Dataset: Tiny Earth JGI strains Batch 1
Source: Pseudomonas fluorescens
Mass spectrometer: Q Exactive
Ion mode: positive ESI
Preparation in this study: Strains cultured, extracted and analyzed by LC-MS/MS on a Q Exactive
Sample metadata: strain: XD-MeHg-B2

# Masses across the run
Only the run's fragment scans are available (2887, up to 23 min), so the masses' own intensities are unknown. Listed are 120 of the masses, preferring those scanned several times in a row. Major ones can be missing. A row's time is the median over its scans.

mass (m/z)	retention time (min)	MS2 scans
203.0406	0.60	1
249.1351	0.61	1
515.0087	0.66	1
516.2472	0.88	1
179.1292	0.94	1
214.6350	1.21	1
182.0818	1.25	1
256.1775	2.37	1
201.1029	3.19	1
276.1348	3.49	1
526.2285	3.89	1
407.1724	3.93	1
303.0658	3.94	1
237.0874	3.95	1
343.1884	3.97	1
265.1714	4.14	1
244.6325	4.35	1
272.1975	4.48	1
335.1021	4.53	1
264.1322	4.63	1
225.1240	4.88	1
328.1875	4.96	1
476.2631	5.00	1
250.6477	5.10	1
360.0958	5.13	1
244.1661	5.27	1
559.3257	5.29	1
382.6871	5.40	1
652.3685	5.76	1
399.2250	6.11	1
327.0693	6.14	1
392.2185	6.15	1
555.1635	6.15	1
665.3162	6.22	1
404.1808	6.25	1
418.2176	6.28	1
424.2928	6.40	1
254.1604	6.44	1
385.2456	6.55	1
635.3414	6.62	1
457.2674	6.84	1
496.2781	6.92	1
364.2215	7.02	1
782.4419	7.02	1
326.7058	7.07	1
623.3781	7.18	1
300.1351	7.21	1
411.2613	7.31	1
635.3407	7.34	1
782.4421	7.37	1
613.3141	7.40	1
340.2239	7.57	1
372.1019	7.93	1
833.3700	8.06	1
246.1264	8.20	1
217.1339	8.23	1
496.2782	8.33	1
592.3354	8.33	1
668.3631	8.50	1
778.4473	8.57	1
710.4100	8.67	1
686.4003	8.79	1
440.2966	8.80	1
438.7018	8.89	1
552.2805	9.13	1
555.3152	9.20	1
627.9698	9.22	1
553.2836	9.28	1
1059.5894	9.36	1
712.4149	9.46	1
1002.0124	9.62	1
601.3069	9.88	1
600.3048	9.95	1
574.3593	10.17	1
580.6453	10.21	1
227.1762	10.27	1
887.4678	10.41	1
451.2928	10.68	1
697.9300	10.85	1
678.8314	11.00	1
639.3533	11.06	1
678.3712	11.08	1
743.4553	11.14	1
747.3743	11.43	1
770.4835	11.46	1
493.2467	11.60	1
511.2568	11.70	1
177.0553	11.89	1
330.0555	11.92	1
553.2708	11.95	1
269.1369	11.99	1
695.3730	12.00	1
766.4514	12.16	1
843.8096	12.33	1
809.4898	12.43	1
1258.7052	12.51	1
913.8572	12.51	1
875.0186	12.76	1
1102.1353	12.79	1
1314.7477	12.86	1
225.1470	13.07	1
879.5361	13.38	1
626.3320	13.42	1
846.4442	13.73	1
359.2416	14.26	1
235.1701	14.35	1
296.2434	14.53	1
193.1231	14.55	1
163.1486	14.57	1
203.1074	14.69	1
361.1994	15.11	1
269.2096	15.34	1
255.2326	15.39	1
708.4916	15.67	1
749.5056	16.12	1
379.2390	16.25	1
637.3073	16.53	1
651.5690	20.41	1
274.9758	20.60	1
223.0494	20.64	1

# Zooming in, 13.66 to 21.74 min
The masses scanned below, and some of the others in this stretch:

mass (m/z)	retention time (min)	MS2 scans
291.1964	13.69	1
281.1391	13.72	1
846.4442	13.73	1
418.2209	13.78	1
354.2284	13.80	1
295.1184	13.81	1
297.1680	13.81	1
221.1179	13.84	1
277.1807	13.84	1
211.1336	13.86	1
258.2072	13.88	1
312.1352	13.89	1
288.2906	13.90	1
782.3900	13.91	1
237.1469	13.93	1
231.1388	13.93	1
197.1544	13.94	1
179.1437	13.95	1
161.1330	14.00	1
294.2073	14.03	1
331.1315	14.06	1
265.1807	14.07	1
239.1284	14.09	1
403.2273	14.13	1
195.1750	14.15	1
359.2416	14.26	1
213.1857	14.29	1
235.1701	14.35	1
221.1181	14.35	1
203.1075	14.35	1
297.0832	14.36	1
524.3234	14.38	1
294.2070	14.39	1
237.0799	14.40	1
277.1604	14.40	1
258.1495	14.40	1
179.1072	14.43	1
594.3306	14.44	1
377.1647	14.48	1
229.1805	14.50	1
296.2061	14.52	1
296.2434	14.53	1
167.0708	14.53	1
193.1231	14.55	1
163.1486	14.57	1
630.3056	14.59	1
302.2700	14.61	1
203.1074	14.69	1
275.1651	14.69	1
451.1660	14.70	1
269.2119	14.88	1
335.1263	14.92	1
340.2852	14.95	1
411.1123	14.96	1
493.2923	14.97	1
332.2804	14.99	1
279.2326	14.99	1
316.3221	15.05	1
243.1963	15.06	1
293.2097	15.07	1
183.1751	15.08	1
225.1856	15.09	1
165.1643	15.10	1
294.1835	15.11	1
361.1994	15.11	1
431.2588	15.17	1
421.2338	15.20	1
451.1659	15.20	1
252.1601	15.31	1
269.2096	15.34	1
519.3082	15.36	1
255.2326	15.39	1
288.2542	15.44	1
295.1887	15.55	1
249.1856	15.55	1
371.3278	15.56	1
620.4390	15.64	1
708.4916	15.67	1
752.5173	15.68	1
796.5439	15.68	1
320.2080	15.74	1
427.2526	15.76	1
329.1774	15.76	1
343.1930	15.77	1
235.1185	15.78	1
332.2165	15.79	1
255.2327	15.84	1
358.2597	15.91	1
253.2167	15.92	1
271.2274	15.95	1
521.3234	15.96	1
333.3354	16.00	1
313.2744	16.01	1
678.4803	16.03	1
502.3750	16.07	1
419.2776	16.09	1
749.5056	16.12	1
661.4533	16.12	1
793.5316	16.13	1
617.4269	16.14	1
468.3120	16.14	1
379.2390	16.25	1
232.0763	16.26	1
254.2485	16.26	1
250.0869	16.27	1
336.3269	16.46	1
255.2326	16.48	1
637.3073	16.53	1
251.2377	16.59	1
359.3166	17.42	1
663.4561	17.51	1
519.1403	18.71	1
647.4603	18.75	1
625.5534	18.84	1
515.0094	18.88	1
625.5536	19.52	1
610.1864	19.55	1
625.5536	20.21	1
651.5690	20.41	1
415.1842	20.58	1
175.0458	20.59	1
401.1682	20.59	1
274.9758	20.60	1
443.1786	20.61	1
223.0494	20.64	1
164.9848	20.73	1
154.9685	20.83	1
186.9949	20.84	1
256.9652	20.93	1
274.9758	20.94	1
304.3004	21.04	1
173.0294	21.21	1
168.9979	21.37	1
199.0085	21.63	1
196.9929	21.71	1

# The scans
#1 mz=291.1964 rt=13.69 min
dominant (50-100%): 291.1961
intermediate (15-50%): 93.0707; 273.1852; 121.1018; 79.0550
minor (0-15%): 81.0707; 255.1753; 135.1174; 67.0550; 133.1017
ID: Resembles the [M+H-H2O]+ spectrum of FA 18:3;O (m/z 277.2162); the precursor differs by +O -H2. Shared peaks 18, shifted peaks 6. Ion formula C18H27O3+. The link is tentative.
Peak formulas, by exact mass:
67.0550 C5H7+
79.0550 C6H7+
81.0707 C6H9+
93.0707 C7H9+
121.1018 C9H13+
133.1017 C10H13+
135.1174 C10H15+
255.1753 C18H23O+
273.1852 C18H25O2+
291.1961 C18H27O3+ precursor

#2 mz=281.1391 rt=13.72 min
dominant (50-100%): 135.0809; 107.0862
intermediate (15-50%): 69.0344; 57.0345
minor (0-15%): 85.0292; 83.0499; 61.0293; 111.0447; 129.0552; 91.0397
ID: Composition C15H21O5+; not identified further.
Candidates for C15H22O6 [M+H-H2O]+, with the chance of each:
0.27 Cc1ccc(C2OC(CO)C(O)C(C(O)CO)O2)cc1C
0.09 Cc1ccc(C2OCC(O)C(C(O)C(O)CO)O2)cc1C
0.07 Cc1ccc(C2OCC(O)C(C(O)C(O)CO)O2)c(C)c1
0.57 something else
Peak formulas, by exact mass:
57.0345 C3H5O+
61.0293 C2H5O2+
69.0344 C4H5O+
83.0499 C5H7O+
85.0292 C4H5O2+
91.0397 C3H7O3+
107.0862 C8H11+
111.0447 C6H7O2+
129.0552 C6H9O3+
135.0809 C9H11O+

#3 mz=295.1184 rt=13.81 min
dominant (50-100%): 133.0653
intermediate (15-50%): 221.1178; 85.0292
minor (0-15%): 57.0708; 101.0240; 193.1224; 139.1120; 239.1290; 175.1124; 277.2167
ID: Composition C15H19O6+; not identified further.
Peak formulas, by exact mass:
57.0708 C4H9+
85.0292 C4H5O2+
101.0240 C4H5O3+
133.0653 C9H9O+
139.1120 C9H15O+
175.1124 C12H15O+
193.1224 C12H17O2+
221.1178 C13H17O3+
239.1290 C13H19O4+

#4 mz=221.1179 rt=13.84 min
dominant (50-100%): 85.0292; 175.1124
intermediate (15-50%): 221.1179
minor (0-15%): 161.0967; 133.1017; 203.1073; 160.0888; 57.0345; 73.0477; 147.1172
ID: Composition C13H17O3+; not identified further.
Peak formulas, by exact mass:
57.0345 C3H5O+
85.0292 C4H5O2+
133.1017 C10H13+
147.1172 C11H15+
161.0967 C11H13O+
175.1124 C12H15O+
203.1073 C13H15O2+
221.1179 C13H17O3+ precursor

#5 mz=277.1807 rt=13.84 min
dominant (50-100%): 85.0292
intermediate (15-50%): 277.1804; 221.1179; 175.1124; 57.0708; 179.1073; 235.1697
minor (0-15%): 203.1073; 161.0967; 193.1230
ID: Composition C17H25O3+; not identified further.
Peak formulas, by exact mass:
57.0708 C4H9+
85.0292 C4H5O2+
161.0967 C11H13O+
175.1124 C12H15O+
179.1073 C11H15O2+
193.1230 C12H17O2+
203.1073 C13H15O2+
221.1179 C13H17O3+
235.1697 C15H23O2+
277.1804 C17H25O3+ precursor

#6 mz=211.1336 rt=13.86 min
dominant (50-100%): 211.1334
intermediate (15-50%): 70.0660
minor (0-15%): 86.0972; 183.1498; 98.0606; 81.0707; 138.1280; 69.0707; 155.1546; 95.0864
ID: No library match. No confident formula. By mass alone: 138.1280 C9H16N+, 86.0972 C5H12N+. Often a marker: 86.0972 (leucine or isoleucine immonium); isomers are possible.

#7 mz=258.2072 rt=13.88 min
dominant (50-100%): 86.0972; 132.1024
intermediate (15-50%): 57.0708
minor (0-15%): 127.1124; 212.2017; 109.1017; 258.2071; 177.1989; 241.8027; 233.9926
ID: Leu-C8:0, C14H27NO3, [M+H]+, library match (level 2). SMILES CCCCCCCC(=O)NC(CC(C)C)C(=O)O A positional isomer or stereoisomer could give the same spectrum.
Peak formulas, by exact mass:
57.0708 C4H9+
86.0972 C5H12N+
109.1017 C8H13+
127.1124 C8H15O+
132.1024 C6H14NO2+
212.2017 C13H26NO+
258.2071 C14H28NO3+ precursor

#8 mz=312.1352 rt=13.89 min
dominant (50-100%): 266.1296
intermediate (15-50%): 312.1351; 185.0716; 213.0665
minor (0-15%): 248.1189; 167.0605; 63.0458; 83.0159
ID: Ion C17H18N3O3+, likely [M+H]+ of C17H17N3O3; structure open.
Candidates for C17H17N3O3 [M+H]+, with the chance of each:
0.31 CC(C)C(NC(=O)c1cc2c(cn1)[nH]c1ccccc12)C(=O)O
0.09 CC(C)C(NC(=O)c1nccc2c1[nH]c1ccccc12)C(=O)O (in silico)
0.60 something else
Peak formulas, by exact mass:
185.0716 C11H9N2O+
213.0665 C12H9N2O2+
248.1189 C16H14N3+
266.1296 C16H16N3O+
312.1351 C17H18N3O3+ precursor

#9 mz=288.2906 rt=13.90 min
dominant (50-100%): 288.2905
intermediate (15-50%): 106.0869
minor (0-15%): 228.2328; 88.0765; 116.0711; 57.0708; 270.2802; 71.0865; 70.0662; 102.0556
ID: Composition C17H38NO2+; not identified further.
Peak formulas, by exact mass:
57.0708 C4H9+
71.0865 C5H11+
228.2328 C14H30NO+
270.2802 C17H36NO+
288.2905 C17H38NO2+ precursor

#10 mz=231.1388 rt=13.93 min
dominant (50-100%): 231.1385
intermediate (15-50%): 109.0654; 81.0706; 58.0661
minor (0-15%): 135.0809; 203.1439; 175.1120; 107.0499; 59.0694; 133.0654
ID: Composition C15H19O2+; not identified further.
Peak formulas, by exact mass:
81.0706 C6H9+
107.0499 C7H7O+
109.0654 C7H9O+
133.0654 C9H9O+
135.0809 C9H11O+
175.1120 C12H15O+
203.1439 C14H19O+
231.1385 C15H19O2+ precursor

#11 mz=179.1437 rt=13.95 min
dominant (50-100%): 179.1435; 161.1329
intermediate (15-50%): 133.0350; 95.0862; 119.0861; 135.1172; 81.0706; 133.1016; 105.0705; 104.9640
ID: Composition C12H19O+; not identified further.
Peak formulas, by exact mass:
81.0706 C6H9+
95.0862 C7H11+
105.0705 C8H9+
119.0861 C9H11+
133.1016 C10H13+
135.1172 C10H15+
161.1329 C12H17+
179.1435 C12H19O+ precursor

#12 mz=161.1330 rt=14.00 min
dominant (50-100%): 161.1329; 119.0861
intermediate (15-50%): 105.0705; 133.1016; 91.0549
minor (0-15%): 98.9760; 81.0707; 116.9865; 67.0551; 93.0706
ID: Composition C12H17+; not identified further.
Peak formulas, by exact mass:
67.0551 C5H7+
81.0707 C6H9+
91.0549 C7H7+
93.0706 C7H9+
105.0705 C8H9+
119.0861 C9H11+
133.1016 C10H13+
161.1329 C12H17+ precursor

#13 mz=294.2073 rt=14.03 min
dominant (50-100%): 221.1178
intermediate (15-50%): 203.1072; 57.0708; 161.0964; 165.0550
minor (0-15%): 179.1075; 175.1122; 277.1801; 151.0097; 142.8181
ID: Composition C17H28NO3+; not identified further. Likely class: Benzene and substituted derivatives.
Peak formulas, by exact mass:
57.0708 C4H9+
161.0964 C11H13O+
165.0550 C9H9O3+
175.1122 C12H15O+
179.1075 C11H15O2+
221.1178 C13H17O3+

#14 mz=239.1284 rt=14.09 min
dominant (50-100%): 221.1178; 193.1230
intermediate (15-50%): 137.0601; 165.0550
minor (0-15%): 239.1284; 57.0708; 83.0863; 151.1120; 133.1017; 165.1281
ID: Ion C13H19O4+, likely [M+H]+ of C13H18O4; structure open.
Peak formulas, by exact mass:
57.0708 C4H9+
83.0863 C6H11+
133.1017 C10H13+
137.0601 C8H9O2+
151.1120 C10H15O+
165.0550 C9H9O3+
193.1230 C12H17O2+
221.1178 C13H17O3+
239.1284 C13H19O4+ precursor

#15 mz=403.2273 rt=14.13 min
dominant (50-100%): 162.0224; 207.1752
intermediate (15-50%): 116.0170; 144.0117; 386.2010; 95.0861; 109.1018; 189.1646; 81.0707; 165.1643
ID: Composition C19H35N2O5S+; not identified further. Likely class: Carboxylic acids and derivatives.
Peak formulas, by exact mass:
81.0707 C6H9+
95.0861 C7H11+
109.1018 C8H13+
116.0170 C4H6NOS+
144.0117 C5H6NO2S+
162.0224 C5H8NO3S+
165.1643 C12H21+
189.1646 C14H21+
207.1752 C14H23O+
386.2010 C19H32NO5S+

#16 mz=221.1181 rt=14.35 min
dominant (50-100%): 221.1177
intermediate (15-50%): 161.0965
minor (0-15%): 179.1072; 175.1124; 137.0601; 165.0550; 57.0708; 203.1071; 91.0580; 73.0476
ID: Composition C13H17O3+; not identified further.
Peak formulas, by exact mass:
57.0708 C4H9+
137.0601 C8H9O2+
161.0965 C11H13O+
165.0550 C9H9O3+
175.1124 C12H15O+
179.1072 C11H15O2+
203.1071 C13H15O2+
221.1177 C13H17O3+ precursor

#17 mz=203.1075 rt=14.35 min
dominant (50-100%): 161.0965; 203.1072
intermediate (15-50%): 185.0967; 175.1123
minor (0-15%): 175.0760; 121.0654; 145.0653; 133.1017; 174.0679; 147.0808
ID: Composition C13H15O2+; not identified further.
Peak formulas, by exact mass:
121.0654 C8H9O+
145.0653 C10H9O+
161.0965 C11H13O+
175.0760 C11H11O2+
175.1123 C12H15O+
185.0967 C13H13O+
203.1072 C13H15O2+ precursor

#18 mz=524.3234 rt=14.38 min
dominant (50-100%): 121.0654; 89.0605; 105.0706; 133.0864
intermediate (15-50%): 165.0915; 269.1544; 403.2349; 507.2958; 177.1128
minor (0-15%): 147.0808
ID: Ion formula probably C28H46NO8+.
Peak formulas, by exact mass:
105.0706 C8H9+
121.0654 C8H9O+
147.0808 C10H11O+
165.0915 C10H13O2+
269.1544 C18H21O2+
403.2349 C20H35O8+
507.2958 C28H43O8+

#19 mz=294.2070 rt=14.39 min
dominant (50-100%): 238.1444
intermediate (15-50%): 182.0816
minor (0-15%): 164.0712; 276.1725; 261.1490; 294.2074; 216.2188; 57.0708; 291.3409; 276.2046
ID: Ion C17H28NO3+, likely [M+H]+ of C17H27NO3; structure open.
Peak formulas, by exact mass:
164.0712 C9H10NO2+
182.0816 C9H12NO3+
238.1444 C13H20NO3+
276.1725 C17H24O3+•
294.2074 C17H28NO3+ precursor

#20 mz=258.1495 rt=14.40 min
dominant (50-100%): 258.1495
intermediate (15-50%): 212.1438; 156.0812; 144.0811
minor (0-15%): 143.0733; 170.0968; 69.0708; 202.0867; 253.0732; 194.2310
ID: Ion C16H20NO2+, likely [M+H]+ of C16H19NO2; structure open. Likely class: Carboxylic acids and derivatives.
Candidates for C16H19NO2 [M+H]+, with the chance of each:
0.16 4-methyl-2-(naphthalen-2-ylamino)pentanoic acid, CC(C)CC(Nc1ccc2ccccc2c1)C(=O)O
0.84 something else
Peak formulas, by exact mass:
69.0708 C5H9+
143.0733 C10H9N+•
144.0811 C10H10N+
156.0812 C11H10N+
170.0968 C12H12N+
202.0867 C12H12NO2+
212.1438 C15H18N+
258.1495 C16H20NO2+ precursor

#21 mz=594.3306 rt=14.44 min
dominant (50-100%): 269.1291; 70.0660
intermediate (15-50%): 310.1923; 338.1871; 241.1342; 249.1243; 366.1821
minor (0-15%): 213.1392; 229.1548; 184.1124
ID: Ion C32H44N5O6+, likely [M+H]+ of C32H43N5O6; structure open.
Peak formulas, by exact mass:
70.0660 C4H8N+
184.1124 C13H14N+
213.1392 C14H17N2+
229.1548 C11H21N2O3+
241.1342 C15H17N2O+
249.1243 C13H17N2O3+
269.1291 C16H17N2O2+
310.1923 C19H24N3O+
338.1871 C20H24N3O2+
366.1821 C21H24N3O3+

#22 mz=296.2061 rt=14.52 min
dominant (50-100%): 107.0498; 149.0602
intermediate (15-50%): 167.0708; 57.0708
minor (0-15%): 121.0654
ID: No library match. No confident formula. By mass alone: 107.0498 C7H7O+.

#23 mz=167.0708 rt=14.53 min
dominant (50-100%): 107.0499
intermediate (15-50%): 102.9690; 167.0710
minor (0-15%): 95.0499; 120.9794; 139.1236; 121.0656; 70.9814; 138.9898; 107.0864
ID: Ion C9H11O3+, likely [M+H]+ of C9H10O3; structure open.
Candidates for C9H10O3 [M+H]+, with the chance of each:
0.10 3-(4-hydroxyphenyl)propionic acid, O=C(O)CCc1ccc(O)cc1
0.04 methyl 4-hydroxyphenylacetate, COC(=O)Cc1ccc(O)cc1
0.86 something else
Peak formulas, by exact mass:
95.0499 C6H7O+
107.0499 C7H7O+
121.0656 C8H9O+
167.0710 C9H11O3+ precursor

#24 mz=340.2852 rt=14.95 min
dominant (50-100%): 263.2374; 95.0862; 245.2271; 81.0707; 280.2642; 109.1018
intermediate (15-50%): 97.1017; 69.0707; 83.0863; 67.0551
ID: Composition C20H38NO3+; not identified further.
Peak formulas, by exact mass:
67.0551 C5H7+
69.0707 C5H9+
81.0707 C6H9+
83.0863 C6H11+
95.0862 C7H11+
97.1017 C7H13+
109.1018 C8H13+
245.2271 C18H29+
263.2374 C18H31O+
280.2642 C18H34NO+

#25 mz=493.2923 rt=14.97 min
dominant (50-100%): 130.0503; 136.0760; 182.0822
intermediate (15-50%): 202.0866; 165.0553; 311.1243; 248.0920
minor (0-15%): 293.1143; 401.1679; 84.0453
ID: Ion C26H41N2O7+, likely [M+H]+ of C26H40N2O7; structure open.
Candidates for C26H40N2O7 [M+H]+, with the chance of each:
0.22 CCCCCCCCCCCC(=O)NC(CCC(=O)NC(Cc1ccc(O)cc1)C(=O)O)C(=O)O (in silico)
0.78 something else
Peak formulas, by exact mass:
84.0453 C4H6NO+
130.0503 C5H8NO3+
136.0760 C8H10NO+
165.0553 C9H9O3+
182.0822 C9H12NO3+
202.0866 C12H12NO2+
248.0920 C13H14NO4+
293.1143 C14H17N2O5+
311.1243 C14H19N2O6+

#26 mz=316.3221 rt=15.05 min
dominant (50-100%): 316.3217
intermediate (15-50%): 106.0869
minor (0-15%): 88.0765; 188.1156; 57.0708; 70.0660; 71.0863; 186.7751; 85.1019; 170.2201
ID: Composition C19H42NO2+; not identified further.
Peak formulas, by exact mass:
57.0708 C4H9+
71.0863 C5H11+
85.1019 C6H13+
316.3217 C19H42NO2+ precursor

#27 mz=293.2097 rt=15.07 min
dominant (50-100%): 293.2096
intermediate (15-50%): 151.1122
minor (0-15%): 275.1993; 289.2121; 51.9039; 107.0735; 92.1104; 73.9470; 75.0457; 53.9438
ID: Composition C16H30NaO3+; not identified further. This ion alone may not settle the call.
Peak formulas, by exact mass:
151.1122 C10H15O+
275.1993 C16H28NaO2+
293.2096 C16H30NaO3+ precursor

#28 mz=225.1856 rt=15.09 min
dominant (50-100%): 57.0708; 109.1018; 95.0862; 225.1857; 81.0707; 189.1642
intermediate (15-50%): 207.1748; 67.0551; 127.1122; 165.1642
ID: Composition C14H25O2+; not identified further.
Peak formulas, by exact mass:
57.0708 C4H9+
67.0551 C5H7+
81.0707 C6H9+
95.0862 C7H11+
109.1018 C8H13+
127.1122 C8H15O+
165.1642 C12H21+
189.1642 C14H21+
207.1748 C14H23O+
225.1857 C14H25O2+ precursor

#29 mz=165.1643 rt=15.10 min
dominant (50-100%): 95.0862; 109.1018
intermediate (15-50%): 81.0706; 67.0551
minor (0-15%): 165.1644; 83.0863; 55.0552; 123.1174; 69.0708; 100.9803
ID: Composition C12H21+; not identified further.
Candidates for C12H22O [M+H-H2O]+, with the chance of each:
0.06 Geosmin, CC1CCCC2(C)CCCCC12O
0.06 dodeca-3,5-dien-2-ol, CCCCCCC=CC=CC(C)O
0.03 CCC=CC=CC(O)CCCCC (in silico)
0.85 something else
Peak formulas, by exact mass:
55.0552 C4H7+
67.0551 C5H7+
69.0708 C5H9+
81.0706 C6H9+
83.0863 C6H11+
95.0862 C7H11+
109.1018 C8H13+
123.1174 C9H15+
165.1644 C12H21+ precursor

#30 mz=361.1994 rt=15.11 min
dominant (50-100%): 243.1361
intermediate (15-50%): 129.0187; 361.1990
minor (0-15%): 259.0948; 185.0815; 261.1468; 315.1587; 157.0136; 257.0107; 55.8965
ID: Composition C19H30NaO5+; not identified further. This ion alone may not settle the call.
Peak formulas, by exact mass:
129.0187 C5H5O4+
157.0136 C6H5O5+
185.0815 C9H13O4+
243.1361 C14H20NaO2+
259.0948 C13H16NaO4+
261.1468 C14H22NaO3+
315.1587 C17H24NaO4+
361.1990 C19H30NaO5+ precursor

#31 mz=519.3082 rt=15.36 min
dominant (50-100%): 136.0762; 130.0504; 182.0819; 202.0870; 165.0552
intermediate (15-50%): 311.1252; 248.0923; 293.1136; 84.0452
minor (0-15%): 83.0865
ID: Ion C28H43N2O7+, likely [M+H]+ of C28H42N2O7; structure open. Likely class: Carboxylic acids and derivatives.
Peak formulas, by exact mass:
83.0865 C6H11+
84.0452 C4H6NO+
130.0504 C5H8NO3+
136.0762 C8H10NO+
165.0552 C9H9O3+
182.0819 C9H12NO3+
202.0870 C12H12NO2+
248.0923 C13H14NO4+
293.1136 C14H17N2O5+
311.1252 C14H19N2O6+

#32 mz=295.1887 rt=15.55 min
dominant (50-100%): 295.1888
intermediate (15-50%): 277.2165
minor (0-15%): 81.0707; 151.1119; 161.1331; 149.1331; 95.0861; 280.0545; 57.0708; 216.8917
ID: Ion formula probably C15H28NaO4+. This ion alone may not settle the call.
Peak formulas, by exact mass:
57.0708 C4H9+
81.0707 C6H9+
95.0861 C7H11+
149.1331 C11H17+
151.1119 C10H15O+
161.1331 C12H17+
295.1888 C15H28NaO4+ precursor

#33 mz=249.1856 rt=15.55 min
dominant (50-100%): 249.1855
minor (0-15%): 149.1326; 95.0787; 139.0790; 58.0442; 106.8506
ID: Ion C16H25O2+, likely [M+H]+ of C16H24O2; structure open.

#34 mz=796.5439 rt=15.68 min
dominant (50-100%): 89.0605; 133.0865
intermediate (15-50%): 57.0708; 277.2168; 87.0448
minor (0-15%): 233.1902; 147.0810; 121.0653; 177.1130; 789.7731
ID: Ion C40H78NO14+, likely [M+NH4]+ of C40H74O14; structure open. Likely class: Benzene and substituted derivatives.
Candidates for C40H74O14 [M+NH4]+, with the chance of each:
0.48 Triton X-100.13, CC(C)(C)CC(C)(C)c1ccc(OCCOCCOCCOCCOCCOCCOCCOCCOCCOCCOCCOCCOCCO)cc1
0.15 CCCCCCCCc1ccc(OCCOCCOCCOCCOCCOCCOCCOCCOCCOCCOCCOCCOCCO)cc1
0.37 something else
Peak formulas, by exact mass:
57.0708 C4H9+
87.0448 C4H7O2+
89.0605 C4H9O2+
121.0653 C8H9O+
133.0865 C6H13O3+
147.0810 C10H11O+
177.1130 C8H17O4+
233.1902 C16H25O+
277.2168 C18H29O2+

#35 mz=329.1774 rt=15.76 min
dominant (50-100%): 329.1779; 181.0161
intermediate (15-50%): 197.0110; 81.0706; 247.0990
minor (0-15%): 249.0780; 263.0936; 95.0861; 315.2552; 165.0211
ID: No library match. No confident formula. By mass alone: 95.0861 C7H11+, 81.0706 C6H9+.

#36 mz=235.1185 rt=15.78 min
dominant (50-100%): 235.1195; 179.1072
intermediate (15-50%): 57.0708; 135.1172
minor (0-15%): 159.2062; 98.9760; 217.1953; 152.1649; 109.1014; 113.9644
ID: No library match. No confident formula.

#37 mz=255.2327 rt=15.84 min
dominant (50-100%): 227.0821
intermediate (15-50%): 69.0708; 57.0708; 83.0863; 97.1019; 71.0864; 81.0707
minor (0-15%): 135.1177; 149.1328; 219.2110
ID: Composition C16H31O2+; not identified further.
Peak formulas, by exact mass:
57.0708 C4H9+
69.0708 C5H9+
71.0864 C5H11+
81.0707 C6H9+
83.0863 C6H11+
97.1019 C7H13+
135.1177 C10H15+
219.2110 C16H27+

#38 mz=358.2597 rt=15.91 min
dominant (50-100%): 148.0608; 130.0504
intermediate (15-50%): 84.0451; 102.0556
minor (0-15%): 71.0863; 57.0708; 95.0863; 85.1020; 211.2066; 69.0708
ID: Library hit: CCCCCCCCCCCCCC(=O)NC(CCC(=O)O)C(=O)O; C19H35NO5; [M+H]+. Branching and double-bond position are not determined by this spectrum.
Peak formulas, by exact mass:
84.0451 C4H6NO+
85.1020 C6H13+
95.0863 C7H11+
102.0556 C4H8NO2+
130.0504 C5H8NO3+
148.0608 C5H10NO4+
211.2066 C14H27O+

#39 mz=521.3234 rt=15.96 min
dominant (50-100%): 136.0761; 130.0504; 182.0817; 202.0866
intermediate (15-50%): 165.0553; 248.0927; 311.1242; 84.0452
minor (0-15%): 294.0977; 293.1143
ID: Ion C28H45N2O7+, likely [M+H]+ of C28H44N2O7; structure open. Likely class: Carboxylic acids and derivatives.
Candidates for C28H44N2O7 [M+H]+, with the chance of each:
0.18 CCCCCCCCCCCCCC(=O)NC(CCC(=O)NC(Cc1ccc(O)cc1)C(=O)O)C(=O)O (in silico)
0.82 something else
Peak formulas, by exact mass:
84.0452 C4H6NO+
130.0504 C5H8NO3+
136.0761 C8H10NO+
165.0553 C9H9O3+
182.0817 C9H12NO3+
202.0866 C12H12NO2+
248.0927 C13H14NO4+
293.1143 C14H17N2O5+
294.0977 C14H16NO6+
311.1242 C14H19N2O6+

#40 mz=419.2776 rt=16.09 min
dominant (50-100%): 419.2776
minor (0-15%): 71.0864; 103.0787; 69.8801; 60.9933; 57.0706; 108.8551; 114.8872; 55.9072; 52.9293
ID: Ion formula probably C23H40NaO5+. This ion alone may not settle the call.

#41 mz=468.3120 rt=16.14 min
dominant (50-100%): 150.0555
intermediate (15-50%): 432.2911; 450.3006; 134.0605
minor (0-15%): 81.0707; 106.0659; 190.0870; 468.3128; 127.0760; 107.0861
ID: Composition C29H42NO4+; not identified further.
Peak formulas, by exact mass:
81.0707 C6H9+
106.0659 C7H8N+
127.0760 C7H11O2+
134.0605 C8H8NO+
150.0555 C8H8NO2+
190.0870 C11H12NO2+
432.2911 C29H38NO2+
450.3006 C29H40NO3+
468.3128 C29H42NO4+ precursor

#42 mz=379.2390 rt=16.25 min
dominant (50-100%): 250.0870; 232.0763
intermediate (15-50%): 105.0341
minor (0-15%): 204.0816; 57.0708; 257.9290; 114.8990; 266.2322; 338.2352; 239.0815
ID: Octocrylene, CCCCC(CC)COC(=O)C(C#N)=C(c1ccccc1)c1ccccc1; C24H27NO2, [M+NH4]+. No standard was run. Likely class: Benzene and substituted derivatives.
Candidates for C24H27NO2 [M+NH4]+, with the chance of each:
0.95 Octocrylene, CCCCC(CC)COC(=O)C(C#N)=C(c1ccccc1)c1ccccc1
0.05 something else
Peak formulas, by exact mass:
105.0341 C7H5O+
204.0816 C15H10N+ (piece *C(C#N)=C(c1ccccc1)c1ccccc1)
250.0870 C16H12NO2+ (piece *OC(=O)C(C#N)=C(c1ccccc1)c1ccccc1)

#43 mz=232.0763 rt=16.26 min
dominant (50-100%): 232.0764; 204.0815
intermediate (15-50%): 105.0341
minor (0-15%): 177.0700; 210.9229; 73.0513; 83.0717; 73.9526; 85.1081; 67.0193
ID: Composition C16H10NO+; not identified further. This ion alone may not settle the call.
Peak formulas, by exact mass:
105.0341 C7H5O+
177.0700 C14H9+
204.0815 C15H10N+
232.0764 C16H10NO+ precursor

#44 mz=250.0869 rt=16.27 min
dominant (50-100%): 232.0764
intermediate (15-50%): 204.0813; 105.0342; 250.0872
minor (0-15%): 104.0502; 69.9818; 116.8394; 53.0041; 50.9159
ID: Composition C16H12NO2+; not identified further.
Peak formulas, by exact mass:
105.0342 C7H5O+
204.0813 C15H10N+
232.0764 C16H10NO+
250.0872 C16H12NO2+ precursor

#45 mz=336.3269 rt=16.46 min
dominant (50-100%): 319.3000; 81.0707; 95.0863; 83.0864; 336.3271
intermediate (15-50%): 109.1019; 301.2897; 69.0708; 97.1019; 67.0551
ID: Ion C22H42NO+, likely [M+H]+ of C22H41NO; structure open.
Peak formulas, by exact mass:
67.0551 C5H7+
69.0708 C5H9+
81.0707 C6H9+
83.0864 C6H11+
95.0863 C7H11+
97.1019 C7H13+
109.1019 C8H13+
301.2897 C22H37+
319.3000 C22H39O+
336.3271 C22H42NO+ precursor

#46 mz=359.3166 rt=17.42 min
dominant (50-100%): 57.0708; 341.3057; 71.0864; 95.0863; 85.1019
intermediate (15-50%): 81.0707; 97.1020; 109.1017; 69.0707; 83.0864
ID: C21H42O4, seen as [M+H]+: MG 18:0. Class: monoacylglycerol.
Peak formulas, by exact mass:
57.0708 C4H9+
69.0707 C5H9+
71.0864 C5H11+
81.0707 C6H9+
83.0864 C6H11+
85.1019 C6H13+
95.0863 C7H11+
97.1020 C7H13+
109.1017 C8H13+
341.3057 C21H41O3+

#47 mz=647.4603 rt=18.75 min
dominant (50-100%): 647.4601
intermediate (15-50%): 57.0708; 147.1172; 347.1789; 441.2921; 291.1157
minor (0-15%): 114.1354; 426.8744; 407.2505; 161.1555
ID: Ion C42H64O3P+, likely [M+H]+ of C42H63O3P; structure open. Likely class: Benzene and substituted derivatives.
Peak formulas, by exact mass:
57.0708 C4H9+
147.1172 C11H15+
291.1157 C16H20O3P+
347.1789 C20H28O3P+
647.4601 C42H64O3P+ precursor

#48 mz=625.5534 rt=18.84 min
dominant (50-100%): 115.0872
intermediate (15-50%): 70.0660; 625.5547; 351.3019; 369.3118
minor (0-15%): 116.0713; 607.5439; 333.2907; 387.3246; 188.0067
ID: [M+H]+ of C37H72N2O5; a weak lead is CCCCCCCCCCCCCCCC(=O)OC(CCCCCCCCCCCCC)CC(=O)NC(CCCN)C(=O)O or something close to it.
Candidates for C37H72N2O5 [M+H]+, with the chance of each:
0.42 CCCCCCCCCCCCCCCC(=O)OC(CCCCCCCCCCCCC)CC(=O)NC(CCCN)C(=O)O
0.04 CCCCCCCCCCCCCCCC(=O)OC(CCCCCCCC)CCCCCCC(=O)NC(CCCN)C(=O)O
0.54 something else
Peak formulas, by exact mass:
70.0660 C4H8N+
115.0872 C5H11N2O+
116.0713 C5H10NO2+
333.2907 C21H37N2O+
351.3019 C21H39N2O2+
369.3118 C21H41N2O3+
607.5439 C37H71N2O4+
625.5547 C37H73N2O5+ precursor

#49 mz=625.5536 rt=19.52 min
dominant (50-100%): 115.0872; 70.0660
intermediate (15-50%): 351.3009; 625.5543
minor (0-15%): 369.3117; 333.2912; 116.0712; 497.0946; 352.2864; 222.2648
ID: [M+H]+ of C37H72N2O5; a weak lead is CCCCCCCCCCCCCCCC(=O)OC(CCCCCCCCCCCCC)CC(=O)NC(CCCN)C(=O)O or something close to it. Likely class: Carboxylic acids and derivatives.
Candidates for C37H72N2O5 [M+H]+, with the chance of each:
0.42 CCCCCCCCCCCCCCCC(=O)OC(CCCCCCCCCCCCC)CC(=O)NC(CCCN)C(=O)O
0.04 CCCCCCCCCCCCCCCC(=O)OC(CCCCCCCC)CCCCCCC(=O)NC(CCCN)C(=O)O
0.54 something else
Peak formulas, by exact mass:
70.0660 C4H8N+
115.0872 C5H11N2O+
116.0712 C5H10NO2+
333.2912 C21H37N2O+
351.3009 C21H39N2O2+
369.3117 C21H41N2O3+
625.5543 C37H73N2O5+ precursor

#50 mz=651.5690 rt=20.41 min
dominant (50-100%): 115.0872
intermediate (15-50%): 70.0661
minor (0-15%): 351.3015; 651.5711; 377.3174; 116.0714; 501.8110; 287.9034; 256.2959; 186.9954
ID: Ion C39H75N2O5+, likely [M+H]+ of C39H74N2O5; structure open. Likely class: Carboxylic acids and derivatives.
Candidates for C39H74N2O5 [M+H]+, with the chance of each:
0.12 CCCCCCCCC=CCCCCCCCC(=O)OC(CCCCCCCCCCCCC)CC(=O)NC(CCCN)C(=O)O (in silico)
0.08 CCCCCCCCC=CCCCCCCCC(=O)OC(CCCCCCCC)CCCCCCC(=O)NC(CCCN)C(=O)O
0.05 CCCCCCC=CCCCCCCCC(=O)OC(CCCCCCCCC)CCCCCCCC(=O)NC(CCCN)C(=O)O
0.75 something else
Peak formulas, by exact mass:
70.0661 C4H8N+
115.0872 C5H11N2O+
116.0714 C5H10NO2+
351.3015 C21H39N2O2+
377.3174 C23H41N2O2+
651.5711 C39H75N2O5+ precursor

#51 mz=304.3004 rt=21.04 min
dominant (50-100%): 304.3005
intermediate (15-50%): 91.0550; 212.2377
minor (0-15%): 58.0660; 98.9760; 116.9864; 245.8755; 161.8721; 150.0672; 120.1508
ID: Benzododecinium, CCCCCCCCCCCC[N+](C)(C)Cc1ccccc1 or a close isomer (C21H38N, [M]+). Likely class: Benzene and substituted derivatives.
Candidates for C21H38N [M]+, with the chance of each:
0.47 Benzododecinium, CCCCCCCCCCCC[N+](C)(C)Cc1ccccc1
0.53 something else
Peak formulas, by exact mass:
58.0660 C3H8N+
91.0550 C7H7+
212.2377 C14H30N+
304.3005 C21H38N+ precursor

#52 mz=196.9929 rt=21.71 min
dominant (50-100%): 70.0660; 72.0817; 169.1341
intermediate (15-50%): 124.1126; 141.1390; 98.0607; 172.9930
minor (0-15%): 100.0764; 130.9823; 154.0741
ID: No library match. No confident formula.

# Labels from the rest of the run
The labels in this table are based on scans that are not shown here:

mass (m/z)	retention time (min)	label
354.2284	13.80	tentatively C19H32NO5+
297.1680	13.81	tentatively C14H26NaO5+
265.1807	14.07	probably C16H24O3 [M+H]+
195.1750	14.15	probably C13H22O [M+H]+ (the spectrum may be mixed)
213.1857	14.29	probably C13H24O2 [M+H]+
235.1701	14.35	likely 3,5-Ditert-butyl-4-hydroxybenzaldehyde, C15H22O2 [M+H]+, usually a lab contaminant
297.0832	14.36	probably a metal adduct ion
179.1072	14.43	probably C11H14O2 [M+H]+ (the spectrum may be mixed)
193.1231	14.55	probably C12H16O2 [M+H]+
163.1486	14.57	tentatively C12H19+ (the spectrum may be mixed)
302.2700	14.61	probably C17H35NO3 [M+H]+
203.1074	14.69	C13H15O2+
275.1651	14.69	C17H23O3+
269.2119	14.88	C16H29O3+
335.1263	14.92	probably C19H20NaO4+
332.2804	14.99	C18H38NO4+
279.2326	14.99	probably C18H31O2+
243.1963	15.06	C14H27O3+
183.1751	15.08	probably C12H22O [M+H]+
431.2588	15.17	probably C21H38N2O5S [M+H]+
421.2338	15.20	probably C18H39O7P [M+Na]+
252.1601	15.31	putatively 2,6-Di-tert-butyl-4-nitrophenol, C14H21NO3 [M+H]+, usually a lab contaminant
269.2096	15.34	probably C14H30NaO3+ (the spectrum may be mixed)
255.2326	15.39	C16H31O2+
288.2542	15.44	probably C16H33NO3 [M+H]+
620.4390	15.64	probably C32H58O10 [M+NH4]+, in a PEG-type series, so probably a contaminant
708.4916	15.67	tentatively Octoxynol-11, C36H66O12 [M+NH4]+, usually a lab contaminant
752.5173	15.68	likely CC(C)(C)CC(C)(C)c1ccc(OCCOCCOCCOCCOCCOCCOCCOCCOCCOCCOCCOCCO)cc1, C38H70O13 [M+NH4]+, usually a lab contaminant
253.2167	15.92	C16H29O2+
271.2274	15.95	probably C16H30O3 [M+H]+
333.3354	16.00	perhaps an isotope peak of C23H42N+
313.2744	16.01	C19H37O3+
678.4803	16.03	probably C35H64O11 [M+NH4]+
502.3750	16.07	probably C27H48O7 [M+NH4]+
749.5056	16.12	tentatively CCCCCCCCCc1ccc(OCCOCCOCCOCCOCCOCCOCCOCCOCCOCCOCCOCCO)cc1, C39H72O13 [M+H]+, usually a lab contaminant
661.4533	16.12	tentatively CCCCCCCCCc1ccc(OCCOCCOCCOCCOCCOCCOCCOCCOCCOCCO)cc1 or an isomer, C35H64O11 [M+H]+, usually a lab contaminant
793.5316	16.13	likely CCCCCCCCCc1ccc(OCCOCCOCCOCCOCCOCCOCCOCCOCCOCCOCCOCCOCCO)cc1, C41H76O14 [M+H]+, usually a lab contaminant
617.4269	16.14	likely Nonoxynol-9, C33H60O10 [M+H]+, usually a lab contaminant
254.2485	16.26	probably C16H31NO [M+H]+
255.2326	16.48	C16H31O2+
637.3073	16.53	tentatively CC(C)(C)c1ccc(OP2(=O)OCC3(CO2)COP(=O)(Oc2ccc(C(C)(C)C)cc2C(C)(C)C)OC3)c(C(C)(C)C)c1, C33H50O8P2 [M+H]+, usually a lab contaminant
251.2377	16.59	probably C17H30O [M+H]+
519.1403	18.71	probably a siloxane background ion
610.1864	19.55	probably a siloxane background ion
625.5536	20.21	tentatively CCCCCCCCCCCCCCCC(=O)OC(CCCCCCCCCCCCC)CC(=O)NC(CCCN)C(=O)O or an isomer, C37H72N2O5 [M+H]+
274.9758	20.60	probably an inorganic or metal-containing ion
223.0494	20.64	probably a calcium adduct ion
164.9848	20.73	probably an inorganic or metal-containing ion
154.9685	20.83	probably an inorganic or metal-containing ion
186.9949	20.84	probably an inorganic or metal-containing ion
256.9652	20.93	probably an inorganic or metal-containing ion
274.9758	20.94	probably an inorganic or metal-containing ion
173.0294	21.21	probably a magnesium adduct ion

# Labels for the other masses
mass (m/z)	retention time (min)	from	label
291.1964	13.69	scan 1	C18H27O3+
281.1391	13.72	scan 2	C15H21O5+
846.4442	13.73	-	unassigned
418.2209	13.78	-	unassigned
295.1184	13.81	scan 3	C15H19O6+
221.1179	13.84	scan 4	C13H17O3+
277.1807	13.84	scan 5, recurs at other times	C17H25O3+ (perhaps background, or a peak's tail)
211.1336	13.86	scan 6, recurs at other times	unassigned (perhaps background, or a peak's tail)
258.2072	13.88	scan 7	putatively Leu-C8:0 or an isomer, C14H27NO3 [M+H]+
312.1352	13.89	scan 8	probably C17H17N3O3 [M+H]+
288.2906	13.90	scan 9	C17H38NO2+
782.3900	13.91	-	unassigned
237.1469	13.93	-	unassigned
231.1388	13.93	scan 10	C15H19O2+
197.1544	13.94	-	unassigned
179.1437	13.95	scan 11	C12H19O+
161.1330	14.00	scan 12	C12H17+
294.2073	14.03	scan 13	C17H28NO3+
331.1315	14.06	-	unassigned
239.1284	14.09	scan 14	probably C13H18O4 [M+H]+
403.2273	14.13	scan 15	C19H35N2O5S+
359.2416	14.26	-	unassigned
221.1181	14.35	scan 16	C13H17O3+
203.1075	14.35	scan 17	C13H15O2+
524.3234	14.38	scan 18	tentatively C28H46NO8+
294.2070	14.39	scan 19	probably C17H27NO3 [M+H]+
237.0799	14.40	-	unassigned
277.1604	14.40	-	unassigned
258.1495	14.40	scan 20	probably C16H19NO2 [M+H]+
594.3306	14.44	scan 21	probably C32H43N5O6 [M+H]+
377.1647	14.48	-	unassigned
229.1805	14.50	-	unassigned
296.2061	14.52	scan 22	unassigned
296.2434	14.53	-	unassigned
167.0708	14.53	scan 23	probably C9H10O3 [M+H]+
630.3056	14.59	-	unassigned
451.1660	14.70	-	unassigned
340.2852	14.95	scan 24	C20H38NO3+
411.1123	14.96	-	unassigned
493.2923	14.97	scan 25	probably C26H40N2O7 [M+H]+
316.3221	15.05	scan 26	C19H42NO2+
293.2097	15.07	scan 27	probably C16H30NaO3+
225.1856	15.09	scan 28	C14H25O2+
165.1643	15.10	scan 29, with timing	probably [M+H-H2O]+ of the molecule that gives 183.1751 (C12H22O)
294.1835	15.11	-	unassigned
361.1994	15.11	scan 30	probably C19H30NaO5+
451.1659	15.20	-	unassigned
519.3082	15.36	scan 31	probably C28H42N2O7 [M+H]+
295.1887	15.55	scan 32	tentatively C15H28NaO4+
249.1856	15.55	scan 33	probably C16H24O2 [M+H]+
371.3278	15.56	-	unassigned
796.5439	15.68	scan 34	probably C40H74O14 [M+NH4]+, in a PEG-type series, so probably a contaminant
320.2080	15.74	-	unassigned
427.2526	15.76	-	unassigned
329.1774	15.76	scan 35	unassigned
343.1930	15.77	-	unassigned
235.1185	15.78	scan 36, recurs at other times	unassigned (perhaps background, or a peak's tail)
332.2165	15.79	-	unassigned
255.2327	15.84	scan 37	C16H31O2+
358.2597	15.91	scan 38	putatively CCCCCCCCCCCCCC(=O)NC(CCC(=O)O)C(=O)O or an isomer, C19H35NO5 [M+H]+
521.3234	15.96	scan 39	probably C28H44N2O7 [M+H]+
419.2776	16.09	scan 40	tentatively C23H40NaO5+
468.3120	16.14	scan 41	C29H42NO4+
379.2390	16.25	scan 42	Octocrylene, C24H27NO2 [M+NH4]+, usually a lab contaminant
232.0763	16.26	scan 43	probably C16H10NO+
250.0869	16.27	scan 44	C16H12NO2+
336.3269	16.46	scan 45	probably C22H41NO [M+H]+
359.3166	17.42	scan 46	putatively MG 18:0, C21H42O4 [M+H]+
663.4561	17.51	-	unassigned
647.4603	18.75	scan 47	probably C42H63O3P [M+H]+
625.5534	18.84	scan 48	tentatively CCCCCCCCCCCCCCCC(=O)OC(CCCCCCCCCCCCC)CC(=O)NC(CCCN)C(=O)O or an isomer, C37H72N2O5 [M+H]+
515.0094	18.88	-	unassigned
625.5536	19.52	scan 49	tentatively CCCCCCCCCCCCCCCC(=O)OC(CCCCCCCCCCCCC)CC(=O)NC(CCCN)C(=O)O or an isomer, C37H72N2O5 [M+H]+
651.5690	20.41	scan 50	probably C39H74N2O5 [M+H]+
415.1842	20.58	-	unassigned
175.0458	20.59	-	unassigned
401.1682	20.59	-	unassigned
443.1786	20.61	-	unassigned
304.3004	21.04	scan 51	Benzododecinium or an isomer, C21H38N [M]+, usually a lab contaminant
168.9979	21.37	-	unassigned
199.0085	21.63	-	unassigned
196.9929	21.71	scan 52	unassigned

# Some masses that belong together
- At 15.08 min, 2 masses probably come from one molecule, C12H22O: 183.1751 [M+H]+ and 165.1643 [M+H-H2O]+.